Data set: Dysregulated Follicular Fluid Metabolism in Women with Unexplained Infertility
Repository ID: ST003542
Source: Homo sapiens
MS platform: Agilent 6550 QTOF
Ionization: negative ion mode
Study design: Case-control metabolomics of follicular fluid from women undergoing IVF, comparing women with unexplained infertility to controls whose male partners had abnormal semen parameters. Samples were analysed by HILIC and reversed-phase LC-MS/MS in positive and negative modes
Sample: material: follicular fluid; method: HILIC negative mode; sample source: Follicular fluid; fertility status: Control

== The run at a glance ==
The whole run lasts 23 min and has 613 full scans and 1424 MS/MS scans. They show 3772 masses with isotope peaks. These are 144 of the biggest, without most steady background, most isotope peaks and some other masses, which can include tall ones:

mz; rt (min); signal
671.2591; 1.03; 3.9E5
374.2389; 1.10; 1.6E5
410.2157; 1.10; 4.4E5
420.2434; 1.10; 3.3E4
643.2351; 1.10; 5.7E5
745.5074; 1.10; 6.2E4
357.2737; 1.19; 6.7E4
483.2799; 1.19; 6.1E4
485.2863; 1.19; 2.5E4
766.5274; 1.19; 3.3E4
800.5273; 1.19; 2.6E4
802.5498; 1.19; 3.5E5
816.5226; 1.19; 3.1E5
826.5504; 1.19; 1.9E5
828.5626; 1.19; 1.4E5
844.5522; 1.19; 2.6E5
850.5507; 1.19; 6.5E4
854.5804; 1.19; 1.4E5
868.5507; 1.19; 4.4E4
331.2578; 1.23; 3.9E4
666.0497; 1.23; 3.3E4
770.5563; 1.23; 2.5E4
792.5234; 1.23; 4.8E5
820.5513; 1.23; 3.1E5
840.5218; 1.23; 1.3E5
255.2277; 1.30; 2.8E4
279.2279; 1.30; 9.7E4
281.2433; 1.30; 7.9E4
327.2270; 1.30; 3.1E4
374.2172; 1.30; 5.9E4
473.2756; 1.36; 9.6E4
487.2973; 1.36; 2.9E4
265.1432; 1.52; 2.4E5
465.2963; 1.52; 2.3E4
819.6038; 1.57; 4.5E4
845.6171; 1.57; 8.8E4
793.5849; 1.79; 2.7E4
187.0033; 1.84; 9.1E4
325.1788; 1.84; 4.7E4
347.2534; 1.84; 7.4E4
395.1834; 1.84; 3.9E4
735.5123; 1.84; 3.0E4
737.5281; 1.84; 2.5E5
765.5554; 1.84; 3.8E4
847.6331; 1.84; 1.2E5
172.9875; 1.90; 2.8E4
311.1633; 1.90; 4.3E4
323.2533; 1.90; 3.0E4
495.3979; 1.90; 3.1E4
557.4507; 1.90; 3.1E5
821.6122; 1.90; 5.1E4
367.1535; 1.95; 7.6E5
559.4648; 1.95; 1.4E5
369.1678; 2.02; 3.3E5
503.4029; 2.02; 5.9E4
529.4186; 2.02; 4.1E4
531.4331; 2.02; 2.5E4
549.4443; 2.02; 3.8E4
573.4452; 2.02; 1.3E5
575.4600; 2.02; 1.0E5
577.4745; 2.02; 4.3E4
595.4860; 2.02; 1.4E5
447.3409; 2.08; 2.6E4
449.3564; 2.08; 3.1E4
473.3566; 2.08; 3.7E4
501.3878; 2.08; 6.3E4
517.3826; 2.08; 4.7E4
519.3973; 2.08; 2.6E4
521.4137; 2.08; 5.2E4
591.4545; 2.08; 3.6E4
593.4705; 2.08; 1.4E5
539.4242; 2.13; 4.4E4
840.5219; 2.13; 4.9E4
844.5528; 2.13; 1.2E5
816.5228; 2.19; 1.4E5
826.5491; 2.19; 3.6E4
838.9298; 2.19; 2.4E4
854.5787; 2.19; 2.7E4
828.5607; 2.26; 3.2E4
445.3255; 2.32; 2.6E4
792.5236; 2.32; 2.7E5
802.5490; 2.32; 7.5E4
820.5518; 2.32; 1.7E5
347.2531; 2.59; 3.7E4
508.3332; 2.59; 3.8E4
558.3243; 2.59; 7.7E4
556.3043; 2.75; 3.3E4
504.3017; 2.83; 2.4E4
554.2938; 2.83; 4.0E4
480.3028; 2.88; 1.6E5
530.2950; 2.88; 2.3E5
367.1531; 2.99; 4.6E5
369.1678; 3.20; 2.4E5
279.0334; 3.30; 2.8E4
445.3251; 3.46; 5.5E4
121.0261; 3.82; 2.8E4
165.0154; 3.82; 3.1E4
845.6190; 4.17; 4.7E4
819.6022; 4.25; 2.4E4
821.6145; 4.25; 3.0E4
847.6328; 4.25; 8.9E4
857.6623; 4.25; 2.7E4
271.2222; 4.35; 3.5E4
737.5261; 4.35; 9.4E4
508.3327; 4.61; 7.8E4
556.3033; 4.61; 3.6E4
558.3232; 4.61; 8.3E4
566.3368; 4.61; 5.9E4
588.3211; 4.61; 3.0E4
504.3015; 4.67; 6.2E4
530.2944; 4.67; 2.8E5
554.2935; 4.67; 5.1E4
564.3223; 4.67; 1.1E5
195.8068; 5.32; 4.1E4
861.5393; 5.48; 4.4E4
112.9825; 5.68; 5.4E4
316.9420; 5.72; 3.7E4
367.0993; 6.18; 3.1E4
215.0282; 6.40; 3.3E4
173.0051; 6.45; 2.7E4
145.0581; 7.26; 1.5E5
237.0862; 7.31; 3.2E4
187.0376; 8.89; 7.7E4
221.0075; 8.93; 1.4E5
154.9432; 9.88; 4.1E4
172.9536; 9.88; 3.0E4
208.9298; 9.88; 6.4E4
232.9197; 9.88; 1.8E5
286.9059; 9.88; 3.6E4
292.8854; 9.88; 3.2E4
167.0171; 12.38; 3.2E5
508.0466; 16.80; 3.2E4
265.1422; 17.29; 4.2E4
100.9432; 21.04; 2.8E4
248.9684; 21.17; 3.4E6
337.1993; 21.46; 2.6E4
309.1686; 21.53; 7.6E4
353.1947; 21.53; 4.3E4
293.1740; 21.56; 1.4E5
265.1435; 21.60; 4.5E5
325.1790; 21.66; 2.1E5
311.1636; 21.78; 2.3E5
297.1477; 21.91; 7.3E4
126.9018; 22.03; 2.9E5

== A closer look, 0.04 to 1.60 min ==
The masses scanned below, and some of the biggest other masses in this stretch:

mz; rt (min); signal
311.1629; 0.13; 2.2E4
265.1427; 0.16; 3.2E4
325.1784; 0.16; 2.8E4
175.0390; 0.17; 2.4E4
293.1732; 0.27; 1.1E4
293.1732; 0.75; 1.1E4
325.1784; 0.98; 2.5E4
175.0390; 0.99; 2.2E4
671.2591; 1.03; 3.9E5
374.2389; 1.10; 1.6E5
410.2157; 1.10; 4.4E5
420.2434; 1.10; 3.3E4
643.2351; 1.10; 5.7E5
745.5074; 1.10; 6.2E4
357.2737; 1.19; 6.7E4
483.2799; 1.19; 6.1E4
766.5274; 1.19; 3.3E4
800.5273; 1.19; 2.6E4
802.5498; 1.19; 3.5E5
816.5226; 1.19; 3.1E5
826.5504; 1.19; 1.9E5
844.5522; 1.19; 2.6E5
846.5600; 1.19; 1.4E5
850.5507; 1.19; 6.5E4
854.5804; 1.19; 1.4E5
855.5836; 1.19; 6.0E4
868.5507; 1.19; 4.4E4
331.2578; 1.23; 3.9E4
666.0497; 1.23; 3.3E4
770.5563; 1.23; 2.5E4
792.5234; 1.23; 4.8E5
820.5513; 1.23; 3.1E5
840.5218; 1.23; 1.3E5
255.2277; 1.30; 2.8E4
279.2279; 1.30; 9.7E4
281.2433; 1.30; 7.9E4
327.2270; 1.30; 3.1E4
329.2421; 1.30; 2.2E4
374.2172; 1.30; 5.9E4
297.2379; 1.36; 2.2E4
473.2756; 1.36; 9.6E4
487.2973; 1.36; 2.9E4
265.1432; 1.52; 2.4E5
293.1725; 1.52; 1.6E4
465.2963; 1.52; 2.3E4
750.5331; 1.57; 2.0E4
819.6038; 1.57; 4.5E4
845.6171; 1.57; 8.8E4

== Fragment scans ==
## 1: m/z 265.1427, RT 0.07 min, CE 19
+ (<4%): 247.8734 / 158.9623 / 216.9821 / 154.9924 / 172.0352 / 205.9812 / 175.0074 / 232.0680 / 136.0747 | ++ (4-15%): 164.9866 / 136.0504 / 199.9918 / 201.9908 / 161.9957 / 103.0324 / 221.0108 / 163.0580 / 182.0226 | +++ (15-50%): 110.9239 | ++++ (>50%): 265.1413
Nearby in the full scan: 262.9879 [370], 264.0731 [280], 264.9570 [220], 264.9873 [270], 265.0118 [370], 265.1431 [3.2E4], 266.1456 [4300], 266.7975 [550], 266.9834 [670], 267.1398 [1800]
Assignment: Ion formula probably C15H21O4-.

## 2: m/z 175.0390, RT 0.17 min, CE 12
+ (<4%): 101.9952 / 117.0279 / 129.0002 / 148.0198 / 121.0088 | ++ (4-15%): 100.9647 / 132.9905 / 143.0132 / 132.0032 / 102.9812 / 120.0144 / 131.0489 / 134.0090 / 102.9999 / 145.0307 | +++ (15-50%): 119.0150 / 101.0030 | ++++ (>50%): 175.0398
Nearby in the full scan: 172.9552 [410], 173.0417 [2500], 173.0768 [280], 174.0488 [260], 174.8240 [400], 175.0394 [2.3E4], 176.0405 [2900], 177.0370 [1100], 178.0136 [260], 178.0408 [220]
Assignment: Reads as calcium adduct ion (CaC4H11N2O3-).

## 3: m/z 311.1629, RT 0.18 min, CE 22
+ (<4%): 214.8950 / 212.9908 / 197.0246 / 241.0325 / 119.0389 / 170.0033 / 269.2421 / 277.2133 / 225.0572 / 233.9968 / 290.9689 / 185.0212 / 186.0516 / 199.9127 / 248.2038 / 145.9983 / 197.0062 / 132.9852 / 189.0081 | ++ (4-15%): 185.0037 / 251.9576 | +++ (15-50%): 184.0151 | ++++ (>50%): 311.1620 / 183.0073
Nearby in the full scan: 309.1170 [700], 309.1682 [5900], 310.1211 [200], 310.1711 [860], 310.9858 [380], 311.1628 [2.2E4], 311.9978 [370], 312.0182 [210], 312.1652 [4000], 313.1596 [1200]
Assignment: Tentative formulas, best first: C20H23O3- 0.48.

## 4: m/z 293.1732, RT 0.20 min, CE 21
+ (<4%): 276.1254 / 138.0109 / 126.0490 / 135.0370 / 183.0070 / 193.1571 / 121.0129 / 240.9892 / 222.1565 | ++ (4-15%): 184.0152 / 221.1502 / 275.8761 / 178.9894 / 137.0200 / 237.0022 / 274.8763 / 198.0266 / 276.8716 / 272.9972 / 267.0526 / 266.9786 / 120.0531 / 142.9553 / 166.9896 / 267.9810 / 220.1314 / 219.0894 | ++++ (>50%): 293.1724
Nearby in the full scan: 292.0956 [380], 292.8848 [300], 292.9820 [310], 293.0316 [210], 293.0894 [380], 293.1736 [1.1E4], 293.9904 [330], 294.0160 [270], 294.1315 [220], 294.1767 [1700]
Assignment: Ion formula probably C17H25O4-.

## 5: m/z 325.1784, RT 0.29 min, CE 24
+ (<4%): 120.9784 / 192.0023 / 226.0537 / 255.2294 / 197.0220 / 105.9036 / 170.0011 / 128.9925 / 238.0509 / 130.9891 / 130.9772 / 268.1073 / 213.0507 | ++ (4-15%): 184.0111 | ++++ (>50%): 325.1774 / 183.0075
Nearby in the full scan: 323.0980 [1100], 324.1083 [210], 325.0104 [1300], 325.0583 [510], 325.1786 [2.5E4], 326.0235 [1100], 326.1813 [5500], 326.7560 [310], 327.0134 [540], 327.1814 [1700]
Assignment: Reads as iron adduct ion (FeC12H33N2O4-).

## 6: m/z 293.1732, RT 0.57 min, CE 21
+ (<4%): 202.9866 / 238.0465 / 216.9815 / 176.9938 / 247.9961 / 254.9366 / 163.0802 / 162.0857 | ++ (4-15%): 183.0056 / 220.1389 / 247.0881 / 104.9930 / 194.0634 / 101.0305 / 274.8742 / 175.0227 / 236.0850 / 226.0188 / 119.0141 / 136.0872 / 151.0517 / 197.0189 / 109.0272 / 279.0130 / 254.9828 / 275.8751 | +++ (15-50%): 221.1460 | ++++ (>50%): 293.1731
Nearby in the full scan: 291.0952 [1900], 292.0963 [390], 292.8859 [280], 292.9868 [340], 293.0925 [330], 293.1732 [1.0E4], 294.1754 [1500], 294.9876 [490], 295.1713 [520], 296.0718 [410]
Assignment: Ion formula probably C17H25O4-.

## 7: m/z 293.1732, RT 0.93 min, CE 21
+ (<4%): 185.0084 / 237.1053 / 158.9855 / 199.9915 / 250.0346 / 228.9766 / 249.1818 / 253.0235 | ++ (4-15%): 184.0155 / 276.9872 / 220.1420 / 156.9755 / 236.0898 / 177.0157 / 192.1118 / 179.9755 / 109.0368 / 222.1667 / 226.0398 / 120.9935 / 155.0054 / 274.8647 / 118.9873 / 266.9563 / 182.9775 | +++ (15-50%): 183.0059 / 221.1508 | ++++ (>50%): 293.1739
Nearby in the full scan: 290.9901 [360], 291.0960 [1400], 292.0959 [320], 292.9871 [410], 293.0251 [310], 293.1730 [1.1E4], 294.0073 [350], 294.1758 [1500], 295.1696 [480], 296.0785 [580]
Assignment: Ion formula probably C17H25O4-.

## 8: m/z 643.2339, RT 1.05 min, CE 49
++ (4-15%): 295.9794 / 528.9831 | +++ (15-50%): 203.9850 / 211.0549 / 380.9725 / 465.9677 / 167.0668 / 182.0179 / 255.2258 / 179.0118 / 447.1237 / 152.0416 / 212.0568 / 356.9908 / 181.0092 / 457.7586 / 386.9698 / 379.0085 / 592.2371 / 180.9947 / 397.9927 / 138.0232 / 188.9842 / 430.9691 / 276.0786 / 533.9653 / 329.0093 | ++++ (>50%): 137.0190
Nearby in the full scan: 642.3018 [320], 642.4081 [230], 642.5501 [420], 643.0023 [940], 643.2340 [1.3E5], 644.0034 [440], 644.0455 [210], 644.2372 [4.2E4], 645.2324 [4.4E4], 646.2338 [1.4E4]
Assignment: Likely Reserpine, COC(=O)C1C2CC3c4[nH]c5cc(OC)ccc5c4CCN3CC2CC(OC(=O)c2cc(OC)c(OC)c(OC)c2)C1OC or a close isomer (C33H40N2O9, [M+Cl]-). This scan alone may not settle the call.
Chance of each structure for C33H40N2O9 [M+Cl]-: Reserpine, COC(=O)C1C2CC3c4[nH]c5cc(OC)ccc5c4CCN3CC2CC(OC(=O)c2cc(OC)c(OC)c(OC)c2)C1OC: 40%; Methoserpidine, COC(=O)C1C2CC3c4[nH]c5ccc(OC)cc5c4CCN3CC2CC(OC(=O)c2cc(OC)c(OC)c(OC)c2)C1OC: 12%; other: 48%
Annotated peaks: 379.0085: C16H10ClNO8-•; 295.9794: C8H7ClNO9-; 212.0568: C12H8N2O2-•; 211.0549: C5H11N2O7-; 181.0092: C3H5N2O7-; 167.0668: C4H11N2O5-; 137.0190: C2H5N2O5-

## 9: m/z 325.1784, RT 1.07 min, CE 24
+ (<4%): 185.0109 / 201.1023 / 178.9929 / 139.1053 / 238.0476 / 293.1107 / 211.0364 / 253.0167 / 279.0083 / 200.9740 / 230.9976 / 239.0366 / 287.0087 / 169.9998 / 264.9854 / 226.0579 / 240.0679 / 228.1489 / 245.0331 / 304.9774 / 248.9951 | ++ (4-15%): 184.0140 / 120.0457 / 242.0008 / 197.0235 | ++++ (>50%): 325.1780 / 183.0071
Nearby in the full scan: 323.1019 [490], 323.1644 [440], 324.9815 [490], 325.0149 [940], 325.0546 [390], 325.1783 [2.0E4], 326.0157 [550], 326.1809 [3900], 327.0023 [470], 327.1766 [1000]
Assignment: Ion formula probably C21H25O3-.
Chance of each structure for C21H26O3 [M-H]-: Octabenzone, CCCCCCCCOc1ccc(C(=O)c2ccccc2)c(O)c1: 24%; other: 76%

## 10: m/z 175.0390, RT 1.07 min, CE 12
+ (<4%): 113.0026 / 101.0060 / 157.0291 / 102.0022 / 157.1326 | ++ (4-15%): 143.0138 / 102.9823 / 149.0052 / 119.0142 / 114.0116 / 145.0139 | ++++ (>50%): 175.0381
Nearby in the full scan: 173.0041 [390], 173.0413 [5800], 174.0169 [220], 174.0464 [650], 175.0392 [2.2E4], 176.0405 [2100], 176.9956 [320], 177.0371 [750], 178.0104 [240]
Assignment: Ion formula probably C10H7O3-. This scan alone may not settle the call.

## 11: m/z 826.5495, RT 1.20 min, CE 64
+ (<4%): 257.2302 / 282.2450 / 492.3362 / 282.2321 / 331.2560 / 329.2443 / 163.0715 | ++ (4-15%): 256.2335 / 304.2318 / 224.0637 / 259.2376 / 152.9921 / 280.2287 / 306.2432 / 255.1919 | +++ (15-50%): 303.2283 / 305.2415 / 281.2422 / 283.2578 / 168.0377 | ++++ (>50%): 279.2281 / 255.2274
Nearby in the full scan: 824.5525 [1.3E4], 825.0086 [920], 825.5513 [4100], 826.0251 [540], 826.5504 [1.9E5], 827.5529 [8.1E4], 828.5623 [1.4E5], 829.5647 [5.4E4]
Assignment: Composition C45H81NO10P-; not identified further. Much of the strong signal is not assigned to this ion.

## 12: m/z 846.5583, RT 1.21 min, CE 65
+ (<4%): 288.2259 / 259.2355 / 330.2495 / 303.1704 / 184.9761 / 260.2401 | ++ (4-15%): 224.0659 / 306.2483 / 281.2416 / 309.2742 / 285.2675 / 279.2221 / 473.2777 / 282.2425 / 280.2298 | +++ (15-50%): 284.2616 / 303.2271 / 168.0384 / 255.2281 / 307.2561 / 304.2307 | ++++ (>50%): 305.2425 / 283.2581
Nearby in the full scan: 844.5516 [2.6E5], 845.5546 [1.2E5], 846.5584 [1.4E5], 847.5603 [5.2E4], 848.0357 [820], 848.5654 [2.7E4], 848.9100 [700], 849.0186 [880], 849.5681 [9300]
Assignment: Ion formula probably C48H81NO9P-.

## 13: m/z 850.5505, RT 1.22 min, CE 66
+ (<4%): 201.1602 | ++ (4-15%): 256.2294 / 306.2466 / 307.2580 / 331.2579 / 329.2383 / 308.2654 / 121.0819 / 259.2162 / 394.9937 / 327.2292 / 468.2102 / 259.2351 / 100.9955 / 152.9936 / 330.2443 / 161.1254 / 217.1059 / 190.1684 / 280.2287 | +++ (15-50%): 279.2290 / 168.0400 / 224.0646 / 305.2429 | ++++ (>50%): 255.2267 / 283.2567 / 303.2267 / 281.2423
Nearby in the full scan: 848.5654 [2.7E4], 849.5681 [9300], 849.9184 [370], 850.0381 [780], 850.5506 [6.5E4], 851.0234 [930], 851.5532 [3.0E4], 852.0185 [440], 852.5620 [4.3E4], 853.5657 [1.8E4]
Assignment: Ion formula probably C47H81NO10P-.

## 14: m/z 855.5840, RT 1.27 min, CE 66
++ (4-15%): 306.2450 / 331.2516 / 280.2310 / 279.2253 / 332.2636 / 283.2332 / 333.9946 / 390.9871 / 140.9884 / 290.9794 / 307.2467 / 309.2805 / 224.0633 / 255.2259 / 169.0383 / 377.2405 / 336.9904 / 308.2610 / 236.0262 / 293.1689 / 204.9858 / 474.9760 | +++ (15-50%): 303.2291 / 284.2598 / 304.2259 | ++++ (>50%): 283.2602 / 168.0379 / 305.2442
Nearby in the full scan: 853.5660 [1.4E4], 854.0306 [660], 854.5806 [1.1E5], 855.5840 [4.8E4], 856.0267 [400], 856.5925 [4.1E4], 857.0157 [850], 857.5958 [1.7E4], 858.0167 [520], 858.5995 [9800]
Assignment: Ion formula probably C47H85NO10P-. What was isolated is the M+1 isotope of that ion.

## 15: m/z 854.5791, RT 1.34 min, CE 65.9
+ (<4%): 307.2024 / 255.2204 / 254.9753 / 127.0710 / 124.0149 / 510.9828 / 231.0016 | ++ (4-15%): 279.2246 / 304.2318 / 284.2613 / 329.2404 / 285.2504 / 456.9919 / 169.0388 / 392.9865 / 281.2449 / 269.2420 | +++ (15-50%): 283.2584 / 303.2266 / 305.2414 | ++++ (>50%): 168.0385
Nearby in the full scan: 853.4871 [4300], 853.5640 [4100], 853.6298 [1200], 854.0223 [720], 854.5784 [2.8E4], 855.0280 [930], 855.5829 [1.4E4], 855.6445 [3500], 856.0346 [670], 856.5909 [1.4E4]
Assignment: Ion formula probably C47H85NO10P-.

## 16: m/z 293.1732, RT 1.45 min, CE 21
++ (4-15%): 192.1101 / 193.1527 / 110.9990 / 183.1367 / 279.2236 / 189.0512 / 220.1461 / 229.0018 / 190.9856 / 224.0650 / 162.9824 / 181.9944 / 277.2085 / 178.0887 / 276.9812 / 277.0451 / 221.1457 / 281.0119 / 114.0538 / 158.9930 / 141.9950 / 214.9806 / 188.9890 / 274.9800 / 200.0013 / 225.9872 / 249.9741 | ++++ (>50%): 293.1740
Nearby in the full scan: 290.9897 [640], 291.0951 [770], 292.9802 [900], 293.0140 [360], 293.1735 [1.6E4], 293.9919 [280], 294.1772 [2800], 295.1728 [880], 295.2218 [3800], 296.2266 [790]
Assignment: Ion formula probably C17H25O4-.

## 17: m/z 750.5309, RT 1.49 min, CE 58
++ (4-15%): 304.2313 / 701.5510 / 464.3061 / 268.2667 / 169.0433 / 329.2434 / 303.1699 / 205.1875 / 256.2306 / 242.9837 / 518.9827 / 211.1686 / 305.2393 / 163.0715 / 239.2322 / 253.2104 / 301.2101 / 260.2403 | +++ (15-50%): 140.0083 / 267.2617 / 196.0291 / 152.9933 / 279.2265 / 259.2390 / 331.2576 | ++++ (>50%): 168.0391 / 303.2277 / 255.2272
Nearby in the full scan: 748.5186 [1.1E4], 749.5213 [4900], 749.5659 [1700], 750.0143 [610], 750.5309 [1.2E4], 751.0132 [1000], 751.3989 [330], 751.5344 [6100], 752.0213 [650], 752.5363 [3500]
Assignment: Ion formula probably C43H75NO7P-. What was isolated is the M+2 isotope of that ion.

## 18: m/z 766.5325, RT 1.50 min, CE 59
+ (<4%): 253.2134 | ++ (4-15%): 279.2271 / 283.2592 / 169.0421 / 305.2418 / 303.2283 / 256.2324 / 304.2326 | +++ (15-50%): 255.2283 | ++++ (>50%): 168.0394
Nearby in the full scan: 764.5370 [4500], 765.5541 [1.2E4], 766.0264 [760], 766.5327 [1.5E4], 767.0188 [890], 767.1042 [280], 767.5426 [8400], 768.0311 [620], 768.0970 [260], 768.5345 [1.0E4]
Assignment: Ion formula probably C43H77NO8P-. Another ion of the same compound would help confirm this.

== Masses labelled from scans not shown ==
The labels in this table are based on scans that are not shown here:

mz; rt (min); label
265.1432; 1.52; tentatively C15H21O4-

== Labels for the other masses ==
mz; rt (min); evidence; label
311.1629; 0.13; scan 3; not assigned
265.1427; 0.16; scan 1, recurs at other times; tentatively C15H21O4- (perhaps background, or a peak's tail)
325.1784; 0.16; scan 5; probably an iron adduct ion
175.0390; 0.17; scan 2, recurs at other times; probably a calcium adduct ion (perhaps background, or a peak's tail)
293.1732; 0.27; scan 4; tentatively C17H25O4-
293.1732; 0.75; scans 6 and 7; tentatively C17H25O4-
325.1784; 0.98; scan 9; tentatively C21H25O3-
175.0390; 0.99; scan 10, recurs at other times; tentatively C10H7O3- (perhaps background, or a peak's tail)
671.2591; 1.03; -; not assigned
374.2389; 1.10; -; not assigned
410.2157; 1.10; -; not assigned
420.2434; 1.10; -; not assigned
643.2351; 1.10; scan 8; likely Reserpine or an isomer, C33H40N2O9 [M+Cl]-, often an added standard
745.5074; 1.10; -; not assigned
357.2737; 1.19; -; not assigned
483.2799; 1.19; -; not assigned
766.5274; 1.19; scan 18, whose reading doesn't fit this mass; not assigned
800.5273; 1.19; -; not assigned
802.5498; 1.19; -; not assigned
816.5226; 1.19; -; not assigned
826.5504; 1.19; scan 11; probably C45H81NO10P- (the spectrum may be mixed)
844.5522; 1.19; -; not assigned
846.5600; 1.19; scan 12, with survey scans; probably an isotope peak of 844.5522, and not the ion that its scan alone suggests
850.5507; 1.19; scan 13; tentatively C47H81NO10P-
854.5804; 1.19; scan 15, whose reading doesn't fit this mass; not assigned
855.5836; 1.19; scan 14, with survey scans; probably an isotope peak of 854.5804
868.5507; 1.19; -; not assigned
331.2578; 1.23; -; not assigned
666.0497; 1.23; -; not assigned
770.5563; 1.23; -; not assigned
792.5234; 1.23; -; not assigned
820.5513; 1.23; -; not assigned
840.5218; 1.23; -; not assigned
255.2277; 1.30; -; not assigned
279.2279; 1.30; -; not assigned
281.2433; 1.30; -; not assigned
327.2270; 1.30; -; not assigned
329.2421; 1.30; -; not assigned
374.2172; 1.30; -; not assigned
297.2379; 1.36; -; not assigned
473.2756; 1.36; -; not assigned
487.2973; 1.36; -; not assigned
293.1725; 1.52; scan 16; tentatively C17H25O4-
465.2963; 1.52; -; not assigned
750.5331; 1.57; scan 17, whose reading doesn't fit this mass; not assigned
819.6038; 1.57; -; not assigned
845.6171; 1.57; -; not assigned